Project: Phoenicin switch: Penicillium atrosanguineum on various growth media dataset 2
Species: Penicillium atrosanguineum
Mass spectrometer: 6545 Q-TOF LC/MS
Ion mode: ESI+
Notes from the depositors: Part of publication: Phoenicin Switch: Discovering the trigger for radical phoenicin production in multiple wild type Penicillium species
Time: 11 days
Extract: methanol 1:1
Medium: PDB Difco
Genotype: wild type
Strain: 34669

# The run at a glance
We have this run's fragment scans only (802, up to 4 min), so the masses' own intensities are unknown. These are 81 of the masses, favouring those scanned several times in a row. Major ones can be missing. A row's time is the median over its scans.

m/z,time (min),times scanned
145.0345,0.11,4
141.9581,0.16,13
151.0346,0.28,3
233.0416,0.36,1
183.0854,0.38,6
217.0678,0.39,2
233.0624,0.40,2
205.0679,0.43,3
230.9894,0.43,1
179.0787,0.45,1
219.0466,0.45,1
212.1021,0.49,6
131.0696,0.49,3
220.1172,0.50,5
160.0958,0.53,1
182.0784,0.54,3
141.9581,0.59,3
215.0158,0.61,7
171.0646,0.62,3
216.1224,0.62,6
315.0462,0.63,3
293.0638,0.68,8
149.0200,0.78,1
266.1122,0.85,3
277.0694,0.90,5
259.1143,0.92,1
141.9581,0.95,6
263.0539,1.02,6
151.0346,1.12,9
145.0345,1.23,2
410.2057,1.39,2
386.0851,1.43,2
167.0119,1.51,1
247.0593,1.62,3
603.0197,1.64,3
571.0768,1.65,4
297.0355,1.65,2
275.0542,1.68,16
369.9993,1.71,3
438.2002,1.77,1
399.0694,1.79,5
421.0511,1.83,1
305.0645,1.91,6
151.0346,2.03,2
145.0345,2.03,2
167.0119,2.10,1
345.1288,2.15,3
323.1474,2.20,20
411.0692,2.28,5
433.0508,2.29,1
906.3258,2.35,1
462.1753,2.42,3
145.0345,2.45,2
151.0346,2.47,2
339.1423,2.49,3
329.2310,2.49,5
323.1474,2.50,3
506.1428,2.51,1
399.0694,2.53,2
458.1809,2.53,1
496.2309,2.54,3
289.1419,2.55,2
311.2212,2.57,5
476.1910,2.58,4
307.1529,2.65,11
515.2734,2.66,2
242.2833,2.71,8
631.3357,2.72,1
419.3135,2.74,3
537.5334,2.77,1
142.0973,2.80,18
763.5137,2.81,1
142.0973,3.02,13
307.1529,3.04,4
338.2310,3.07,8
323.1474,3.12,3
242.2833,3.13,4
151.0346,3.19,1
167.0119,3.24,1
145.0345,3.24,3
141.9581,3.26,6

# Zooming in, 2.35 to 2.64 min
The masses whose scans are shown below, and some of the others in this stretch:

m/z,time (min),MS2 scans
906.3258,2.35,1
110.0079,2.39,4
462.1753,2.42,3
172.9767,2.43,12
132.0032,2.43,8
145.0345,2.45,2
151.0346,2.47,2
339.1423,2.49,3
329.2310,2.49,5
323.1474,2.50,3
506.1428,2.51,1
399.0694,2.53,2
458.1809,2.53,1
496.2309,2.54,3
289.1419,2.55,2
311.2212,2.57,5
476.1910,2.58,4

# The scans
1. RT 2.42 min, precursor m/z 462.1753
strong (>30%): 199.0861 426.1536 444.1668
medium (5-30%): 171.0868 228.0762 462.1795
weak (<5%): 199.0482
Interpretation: Likely formula C24H23N5O5 ([M+H]+, ion C24H24N5O5+). Confidence 0.98. Class: Diazanaphthalenes.
Fragment ions: 462.1795 C24H24N5O5+ precursor; 444.1668 C24H22N5O4+ (loss of H2O); 426.1536 C24H20N5O3+ (loss of 2 H2O); 228.0762 C12H10N3O2+; 199.0861 C12H11N2O+; 171.0868 C6H11N4O2+
Structure candidates for C24H23N5O5 [M+H]+, most likely first: 3-hydroxyfumiquinazoline a, CC1NC2N(C1=O)c1ccccc1C2(O)CC1C(=O)NC(C)(O)c2nc3ccccc3c(=O)n21, p=0.18; not listed, p=0.82

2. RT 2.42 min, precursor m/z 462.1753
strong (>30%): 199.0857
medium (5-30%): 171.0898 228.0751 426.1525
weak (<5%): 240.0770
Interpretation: Likely formula C24H23N5O5 ([M+H]+, ion C24H24N5O5+). A better scan would help confirm this. Confidence 0.81.
Fragment ions: 426.1525 C24H20N5O3+ (loss of 2 H2O); 240.0770 C13H10N3O2+; 228.0751 C12H10N3O2+; 199.0857 C12H11N2O+; 171.0898 C11H11N2+
Structure candidates for C24H23N5O5 [M+H]+, most likely first: 3-hydroxyfumiquinazoline a, CC1NC2N(C1=O)c1ccccc1C2(O)CC1C(=O)NC(C)(O)c2nc3ccccc3c(=O)n21, p=0.14; not listed, p=0.86

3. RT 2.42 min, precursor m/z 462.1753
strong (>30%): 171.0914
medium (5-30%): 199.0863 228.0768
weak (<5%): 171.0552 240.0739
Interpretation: Ion formula C24H24N5O5+; adduct and structure open. A better scan would help confirm this. Confidence 0.98.
Fragment ions: 228.0768 C12H10N3O2+; 199.0863 C12H11N2O+; 171.0914 C11H11N2+; 171.0552 C10H7N2O+

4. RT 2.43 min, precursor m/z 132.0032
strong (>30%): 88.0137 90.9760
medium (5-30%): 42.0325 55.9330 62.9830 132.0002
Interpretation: Likely salt cluster ion: C3H4NO2Na2+. A better scan would help confirm this. Confidence 0.95.

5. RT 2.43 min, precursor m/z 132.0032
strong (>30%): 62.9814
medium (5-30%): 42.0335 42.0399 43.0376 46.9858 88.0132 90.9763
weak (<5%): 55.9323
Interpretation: Reads as inorganic or metal-containing ion. Confidence 0.80.

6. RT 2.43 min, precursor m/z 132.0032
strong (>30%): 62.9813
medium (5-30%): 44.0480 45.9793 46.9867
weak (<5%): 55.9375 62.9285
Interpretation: Reads as inorganic or metal-containing ion. Confidence 0.80.

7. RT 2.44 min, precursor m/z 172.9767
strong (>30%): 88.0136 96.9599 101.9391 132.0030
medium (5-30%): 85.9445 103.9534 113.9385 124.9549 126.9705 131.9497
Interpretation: Reads as inorganic or metal-containing ion. Confidence 0.80.

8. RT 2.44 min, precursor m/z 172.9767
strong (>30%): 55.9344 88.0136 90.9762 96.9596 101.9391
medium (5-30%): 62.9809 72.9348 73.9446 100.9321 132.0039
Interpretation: Reads as inorganic or metal-containing ion. Confidence 0.80.

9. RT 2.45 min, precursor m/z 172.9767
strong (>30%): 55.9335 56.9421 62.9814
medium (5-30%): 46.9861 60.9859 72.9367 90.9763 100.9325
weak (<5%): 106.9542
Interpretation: Reads as inorganic or metal-containing ion. Confidence 0.80.

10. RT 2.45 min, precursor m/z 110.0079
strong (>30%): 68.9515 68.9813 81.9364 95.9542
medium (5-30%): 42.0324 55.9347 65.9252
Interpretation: Reads as inorganic or metal-containing ion. Confidence 0.80.

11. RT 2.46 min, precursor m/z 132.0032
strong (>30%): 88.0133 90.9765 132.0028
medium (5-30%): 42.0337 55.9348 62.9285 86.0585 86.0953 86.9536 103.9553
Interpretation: Reads as inorganic or metal-containing ion. A better scan would help confirm this. Confidence 0.78.

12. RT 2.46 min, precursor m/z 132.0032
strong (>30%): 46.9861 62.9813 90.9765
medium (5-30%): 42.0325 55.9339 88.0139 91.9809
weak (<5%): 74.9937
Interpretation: Reads as inorganic or metal-containing ion. Confidence 0.80.

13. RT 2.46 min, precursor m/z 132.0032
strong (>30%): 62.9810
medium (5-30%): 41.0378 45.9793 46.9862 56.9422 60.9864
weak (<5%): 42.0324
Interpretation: Reads as inorganic or metal-containing ion. Confidence 0.80.

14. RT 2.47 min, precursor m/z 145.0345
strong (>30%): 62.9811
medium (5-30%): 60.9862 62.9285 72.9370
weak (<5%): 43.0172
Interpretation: Reads as inorganic or metal-containing ion. Confidence 0.80.

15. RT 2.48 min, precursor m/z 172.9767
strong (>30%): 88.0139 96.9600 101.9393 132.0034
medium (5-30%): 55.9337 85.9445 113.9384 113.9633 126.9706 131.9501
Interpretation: Reads as inorganic or metal-containing ion. Confidence 0.80.

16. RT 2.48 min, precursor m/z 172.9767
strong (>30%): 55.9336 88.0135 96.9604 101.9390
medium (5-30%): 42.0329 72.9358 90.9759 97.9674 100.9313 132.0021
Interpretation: Reads as inorganic or metal-containing ion. Confidence 0.80.

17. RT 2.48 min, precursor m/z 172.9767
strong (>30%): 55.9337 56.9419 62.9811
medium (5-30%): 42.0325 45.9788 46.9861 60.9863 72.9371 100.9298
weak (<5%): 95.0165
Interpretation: Reads as inorganic or metal-containing ion. Confidence 0.80.

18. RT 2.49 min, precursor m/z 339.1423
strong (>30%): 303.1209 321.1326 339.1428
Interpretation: Tentative composition C17H23O7+. This ion alone may not settle the call. Confidence 0.74.
Fragment ions: 339.1428 C17H23O7+ precursor; 321.1326 C17H21O6+ (loss of H2O); 303.1209 C17H19O5+ (loss of 2 H2O)

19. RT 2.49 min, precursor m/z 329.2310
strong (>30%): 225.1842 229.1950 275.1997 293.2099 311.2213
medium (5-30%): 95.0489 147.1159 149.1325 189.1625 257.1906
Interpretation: Tentative composition C18H33O5+. Confidence 0.83.
Fragment ions: 311.2213 C18H31O4+ (loss of H2O); 293.2099 C18H29O3+ (loss of 2 H2O); 275.1997 C18H27O2+ (loss of 3 H2O); 257.1906 C18H25O+; 229.1950 C17H25+; 225.1842 C14H25O2+ (loss of C4H8O3); 149.1325 C11H17+ (loss of C7H16O5); 147.1159 C11H15+; 95.0489 C6H7O+

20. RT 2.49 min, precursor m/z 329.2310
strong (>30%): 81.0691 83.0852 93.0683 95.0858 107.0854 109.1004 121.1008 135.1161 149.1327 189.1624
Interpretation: Ion formula C18H33O5+; adduct and structure open. A better scan would help confirm this. Confidence 0.98.
Fragment ions: 149.1327 C11H17+ (loss of C7H16O5); 135.1161 C10H15+ (loss of C8H18O5); 121.1008 C9H13+; 109.1004 C8H13+; 107.0854 C8H11+; 95.0858 C7H11+; 93.0683 C7H9+; 83.0852 C6H11+; 81.0691 C6H9+

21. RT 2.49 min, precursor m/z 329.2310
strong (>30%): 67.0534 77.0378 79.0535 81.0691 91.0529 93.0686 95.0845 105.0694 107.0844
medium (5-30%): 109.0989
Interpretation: Ion formula C18H33O5+; adduct and structure open. Confidence 1.00.
Fragment ions: 107.0844 C8H11+; 105.0694 C8H9+; 95.0845 C7H11+; 93.0686 C7H9+; 91.0529 C7H7+; 81.0691 C6H9+; 79.0535 C6H7+; 77.0378 C6H5+; 67.0534 C5H7+

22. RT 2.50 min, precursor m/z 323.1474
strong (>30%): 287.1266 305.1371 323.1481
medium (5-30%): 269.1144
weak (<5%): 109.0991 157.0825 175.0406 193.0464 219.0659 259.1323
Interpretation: Tentative composition C17H23O6+. Confidence 0.74.
Fragment ions: 323.1481 C17H23O6+ precursor; 305.1371 C17H21O5+ (loss of H2O); 287.1266 C17H19O4+ (loss of 2 H2O); 269.1144 C17H17O3+ (loss of 3 H2O); 259.1323 C16H19O3+ (loss of CH2O2 + H2O); 219.0659 C12H11O4+ (loss of C5H12O2); 175.0406 C10H7O3+ (loss of C7H16O3); 109.0991 C8H13+

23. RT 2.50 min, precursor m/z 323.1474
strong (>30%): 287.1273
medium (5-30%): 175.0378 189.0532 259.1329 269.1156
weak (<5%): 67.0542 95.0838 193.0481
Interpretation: Likely formula C17H22O6 ([M+H]+, ion C17H23O6+). Confidence 0.91.
Fragment ions: 287.1273 C17H19O4+ (loss of 2 H2O); 269.1156 C17H17O3+ (loss of 3 H2O); 259.1329 C16H19O3+ (loss of CH2O2 + H2O); 193.0481 C10H9O4+ (loss of C7H14O2); 189.0532 C11H9O3+ (loss of C6H14O3); 175.0378 C10H7O3+ (loss of C7H16O3); 95.0838 C7H11+; 67.0542 C5H7+

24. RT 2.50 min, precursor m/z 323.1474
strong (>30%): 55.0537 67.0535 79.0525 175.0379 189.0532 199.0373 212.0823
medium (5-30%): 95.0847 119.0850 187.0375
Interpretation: Reads as metal adduct ion. Confidence 0.61.

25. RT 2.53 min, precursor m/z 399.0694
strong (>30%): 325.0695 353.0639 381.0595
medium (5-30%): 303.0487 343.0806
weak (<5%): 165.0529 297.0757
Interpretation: Likely formula C20H14O9 ([M+H]+, ion C20H15O9+). Confidence 0.86.
Fragment ions: 381.0595 C20H13O8+ (loss of H2O); 353.0639 C19H13O7+ (loss of CH2O2); 343.0806 C18H15O7+ (loss of C2O2); 325.0695 C18H13O6+ (loss of C2H2O3); 303.0487 C15H11O7+ (loss of C5H4O2); 297.0757 C17H13O5+ (loss of C3H2O4); 165.0529 C9H9O3+
Structure candidates for C20H14O9 [M+H]+, most likely first: COc1cc(OC)c2c(c1)C(=O)c1c(O)c3c(c(O)c1C2=O)C1(O)C=COC1O3 (in silico), p=0.06; COc1c(C=O)c(C=O)c2c(C=O)c(C(C)C(=O)O)c(C=O)c(C=O)c2c1C=O, p=0.04; not listed, p=0.90

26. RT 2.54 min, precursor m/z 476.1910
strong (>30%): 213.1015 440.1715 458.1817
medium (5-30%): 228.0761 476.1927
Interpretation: Likely formula C25H25N5O5 ([M+H]+, ion C25H26N5O5+). Confidence 0.96.
Fragment ions: 476.1927 C25H26N5O5+ precursor; 458.1817 C25H24N5O4+ (loss of H2O); 440.1715 C25H22N5O3+ (loss of 2 H2O); 228.0761 C12H10N3O2+; 213.1015 C13H13N2O+
Structure candidates for C25H25N5O5 [M+H]+, most likely first: CC1(C)NC2N(C1=O)c1ccccc1C2(O)CC1C(=O)NC(C)(O)c2nc3ccccc3c(=O)n21 (in silico), p=0.19; not listed, p=0.81

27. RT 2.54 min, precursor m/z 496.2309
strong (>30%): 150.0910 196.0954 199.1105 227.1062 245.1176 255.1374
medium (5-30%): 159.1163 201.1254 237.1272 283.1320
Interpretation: Tentative composition C28H34NO7+. This ion alone may not settle the call. Confidence 0.72.
Fragment ions: 283.1320 C18H19O3+; 255.1374 C17H19O2+; 245.1176 C15H17O3+; 237.1272 C17H17O+; 227.1062 C15H15O2+; 201.1254 C14H17O+; 199.1105 C14H15O+; 196.0954 C10H14NO3+; 159.1163 C12H15+; 150.0910 C9H12NO+

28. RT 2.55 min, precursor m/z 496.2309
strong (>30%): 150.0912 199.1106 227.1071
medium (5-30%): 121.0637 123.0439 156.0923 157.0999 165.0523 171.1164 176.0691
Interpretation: Ion formula C28H34NO7+; adduct and structure open. Confidence 0.91.
Fragment ions: 227.1071 C15H15O2+; 199.1106 C14H15O+; 176.0691 C10H10NO2+; 171.1164 C13H15+; 165.0523 C9H9O3+; 157.0999 C12H13+; 150.0912 C9H12NO+; 123.0439 C7H7O2+; 121.0637 C8H9O+

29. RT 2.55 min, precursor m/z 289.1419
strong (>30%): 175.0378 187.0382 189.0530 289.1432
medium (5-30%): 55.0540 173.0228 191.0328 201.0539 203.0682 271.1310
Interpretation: Tentative composition C17H21O4+. Confidence 0.80.
Fragment ions: 289.1432 C17H21O4+ precursor; 271.1310 C17H19O3+ (loss of H2O); 203.0682 C12H11O3+ (loss of C5H10O); 201.0539 C12H9O3+ (loss of C5H12O); 191.0328 C10H7O4+ (loss of C7H14); 189.0530 C11H9O3+ (loss of C6H12O); 187.0382 C11H7O3+ (loss of C6H14O); 175.0378 C10H7O3+ (loss of C7H14O); 55.0540 C4H7+

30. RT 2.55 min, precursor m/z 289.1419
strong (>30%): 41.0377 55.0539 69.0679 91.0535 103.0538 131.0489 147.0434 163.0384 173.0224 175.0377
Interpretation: Ion formula C17H21O4+; adduct and structure open. This ion alone may not settle the call. Confidence 0.93.
Fragment ions: 175.0377 C10H7O3+ (loss of C7H14O); 163.0384 C9H7O3+ (loss of C8H14O); 147.0434 C9H7O2+ (loss of C8H14O2); 131.0489 C9H7O+ (loss of C8H14O3); 103.0538 C8H7+ (loss of C9H14O4); 91.0535 C7H7+ (loss of C10H14O4); 69.0679 C5H9+; 55.0539 C4H7+; 41.0377 C3H5+

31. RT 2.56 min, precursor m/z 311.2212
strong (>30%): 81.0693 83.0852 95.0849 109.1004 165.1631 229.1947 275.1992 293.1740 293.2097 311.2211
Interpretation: Ion formula C18H31O4+; adduct and structure open. Confidence 0.99.
Fragment ions: 311.2211 C18H31O4+ precursor; 293.2097 C18H29O3+ (loss of H2O); 275.1992 C18H27O2+ (loss of 2 H2O); 229.1947 C17H25+; 165.1631 C12H21+ (loss of C6H10O4); 109.1004 C8H13+; 95.0849 C7H11+; 83.0852 C6H11+; 81.0693 C6H9+

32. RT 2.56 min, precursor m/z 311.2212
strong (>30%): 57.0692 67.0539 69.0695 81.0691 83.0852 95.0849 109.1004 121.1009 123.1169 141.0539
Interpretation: Ion formula C18H31O4+; adduct and structure open. Confidence 1.00.
Fragment ions: 141.0539 C7H9O3+ (loss of C11H22O); 123.1169 C9H15+ (loss of C9H16O4); 121.1009 C9H13+ (loss of C9H18O4); 109.1004 C8H13+; 95.0849 C7H11+; 83.0852 C6H11+; 81.0691 C6H9+; 69.0695 C5H9+; 67.0539 C5H7+; 57.0692 C4H9+

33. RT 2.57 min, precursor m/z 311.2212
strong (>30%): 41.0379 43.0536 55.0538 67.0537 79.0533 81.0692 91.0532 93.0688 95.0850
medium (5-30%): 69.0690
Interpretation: Ion formula C18H31O4+; adduct and structure open. Confidence 1.00.
Fragment ions: 95.0850 C7H11+; 93.0688 C7H9+; 91.0532 C7H7+; 81.0692 C6H9+; 79.0533 C6H7+; 69.0690 C5H9+; 67.0537 C5H7+; 55.0538 C4H7+; 43.0536 C3H7+; 41.0379 C3H5+

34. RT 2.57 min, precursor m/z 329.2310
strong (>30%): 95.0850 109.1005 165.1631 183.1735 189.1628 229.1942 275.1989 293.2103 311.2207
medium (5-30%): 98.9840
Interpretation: Tentative composition C18H33O5+. Confidence 0.81.
Fragment ions: 311.2207 C18H31O4+ (loss of H2O); 293.2103 C18H29O3+ (loss of 2 H2O); 275.1989 C18H27O2+ (loss of 3 H2O); 229.1942 C17H25+; 183.1735 C12H23O+ (loss of C6H10O4); 165.1631 C12H21+ (loss of C6H12O5); 109.1005 C8H13+; 95.0850 C7H11+
Structure candidates for C18H32O5 [M+H]+, most likely first: CCCCCC1CCCCCC(O)CC(O)C(O)C=CC(=O)O1, p=0.14; Aspicilin, CC1CCCCCCCCCCC(O)C(O)C(O)C=CC(=O)O1, p=0.07; not listed, p=0.79

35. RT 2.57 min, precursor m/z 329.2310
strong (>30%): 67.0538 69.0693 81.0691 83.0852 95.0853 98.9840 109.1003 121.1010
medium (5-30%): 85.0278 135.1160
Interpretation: Likely formula C18H32O5 ([M+H]+, ion C18H33O5+). Confidence 0.87.
Fragment ions: 135.1160 C10H15+ (loss of C8H18O5); 121.1010 C9H13+; 109.1003 C8H13+; 95.0853 C7H11+; 85.0278 C4H5O2+; 83.0852 C6H11+; 81.0691 C6H9+; 69.0693 C5H9+; 67.0538 C5H7+
Structure candidates for C18H32O5 [M+H]+, most likely first: CCCCCC1CCCCCC(O)CC(O)C(O)C=CC(=O)O1, p=0.23; Aspicilin, CC1CCCCCCCCCCC(O)C(O)C(O)C=CC(=O)O1, p=0.03; not listed, p=0.74

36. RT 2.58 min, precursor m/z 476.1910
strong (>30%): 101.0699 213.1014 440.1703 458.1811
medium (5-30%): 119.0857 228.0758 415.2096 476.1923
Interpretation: Likely formula C25H25N5O5 ([M+H]+, ion C25H26N5O5+). Confidence 0.92.
Fragment ions: 476.1923 C25H26N5O5+ precursor; 458.1811 C25H24N5O4+ (loss of H2O); 440.1703 C25H22N5O3+ (loss of 2 H2O); 228.0758 C12H10N3O2+; 213.1014 C13H13N2O+; 119.0857 C9H11+; 101.0699 C4H9N2O+
Structure candidates for C25H25N5O5 [M+H]+, most likely first: CC1(C)NC2N(C1=O)c1ccccc1C2(O)CC1C(=O)NC(C)(O)c2nc3ccccc3c(=O)n21 (in silico), p=0.19; not listed, p=0.81

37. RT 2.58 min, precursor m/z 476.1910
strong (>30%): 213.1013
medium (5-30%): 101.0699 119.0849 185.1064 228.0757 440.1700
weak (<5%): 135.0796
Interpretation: Likely formula C25H25N5O5 ([M+H]+, ion C25H26N5O5+). A better scan would help confirm this. Confidence 0.90.
Fragment ions: 440.1700 C25H22N5O3+ (loss of 2 H2O); 228.0757 C12H10N3O2+; 213.1013 C13H13N2O+; 185.1064 C12H13N2+; 135.0796 C9H11O+; 119.0849 C9H11+; 101.0699 C4H9N2O+
Structure candidates for C25H25N5O5 [M+H]+, most likely first: CC1(C)NC2N(C1=O)c1ccccc1C2(O)CC1C(=O)NC(C)(O)c2nc3ccccc3c(=O)n21 (in silico), p=0.13; not listed, p=0.87

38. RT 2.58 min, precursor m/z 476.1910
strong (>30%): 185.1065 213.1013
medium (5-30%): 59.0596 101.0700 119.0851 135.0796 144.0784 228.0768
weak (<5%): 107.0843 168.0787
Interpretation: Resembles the [M+H]+ spectrum of Scequinadoline I (CC(C)C1(O)NC(=O)C(CC2(O)c3ccccc3N3C(=O)C(C)(C)NC32)n2c1nc1ccccc1c2=O, m/z 504.2241); the precursor differs by -C2H4. That gives C25H25N5O5 ([M+H]+). The link is tentative.
Fragment ions: 228.0768 C12H10N3O2+; 213.1013 C13H13N2O+; 185.1065 C12H13N2+; 168.0787 C12H10N+

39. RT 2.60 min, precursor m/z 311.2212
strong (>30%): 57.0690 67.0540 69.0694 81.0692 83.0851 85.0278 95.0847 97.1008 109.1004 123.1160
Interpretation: Ion formula C18H31O4+; adduct and structure open. Confidence 1.00.
Fragment ions: 123.1160 C9H15+ (loss of C9H16O4); 109.1004 C8H13+; 97.1008 C7H13+; 95.0847 C7H11+; 85.0278 C4H5O2+; 83.0851 C6H11+; 81.0692 C6H9+; 69.0694 C5H9+; 67.0540 C5H7+; 57.0690 C4H9+

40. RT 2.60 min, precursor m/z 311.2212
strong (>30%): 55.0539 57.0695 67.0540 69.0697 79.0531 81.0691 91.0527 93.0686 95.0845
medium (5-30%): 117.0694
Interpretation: Ion formula C18H31O4+; adduct and structure open. Confidence 1.00.
Fragment ions: 117.0694 C9H9+; 95.0845 C7H11+; 93.0686 C7H9+; 91.0527 C7H7+; 81.0691 C6H9+; 79.0531 C6H7+; 69.0697 C5H9+; 67.0540 C5H7+; 57.0695 C4H9+; 55.0539 C4H7+

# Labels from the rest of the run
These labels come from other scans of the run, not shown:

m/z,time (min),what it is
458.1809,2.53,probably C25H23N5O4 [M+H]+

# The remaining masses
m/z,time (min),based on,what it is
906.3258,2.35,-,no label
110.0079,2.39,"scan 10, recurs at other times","probably an inorganic or metal-containing ion (perhaps background, or a peak's tail)"
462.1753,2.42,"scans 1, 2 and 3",probably C24H23N5O5 [M+H]+
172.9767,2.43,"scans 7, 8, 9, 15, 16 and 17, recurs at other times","probably an inorganic or metal-containing ion (perhaps background, or a peak's tail)"
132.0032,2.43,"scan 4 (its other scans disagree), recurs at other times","probably a salt cluster ion (perhaps background, or a peak's tail)"
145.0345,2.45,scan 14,probably an inorganic or metal-containing ion
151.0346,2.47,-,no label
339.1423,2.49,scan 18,tentatively C17H23O7+
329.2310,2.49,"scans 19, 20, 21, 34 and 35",probably C18H32O5 [M+H]+
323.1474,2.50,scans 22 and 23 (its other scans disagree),probably C17H22O6 [M+H]+
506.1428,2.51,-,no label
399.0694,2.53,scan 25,probably C20H14O9 [M+H]+
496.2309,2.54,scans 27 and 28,tentatively C28H34NO7+
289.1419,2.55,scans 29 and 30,tentatively C17H21O4+
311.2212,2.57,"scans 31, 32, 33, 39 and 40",C18H31O4+
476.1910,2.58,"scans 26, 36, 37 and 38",probably C25H25N5O5 [M+H]+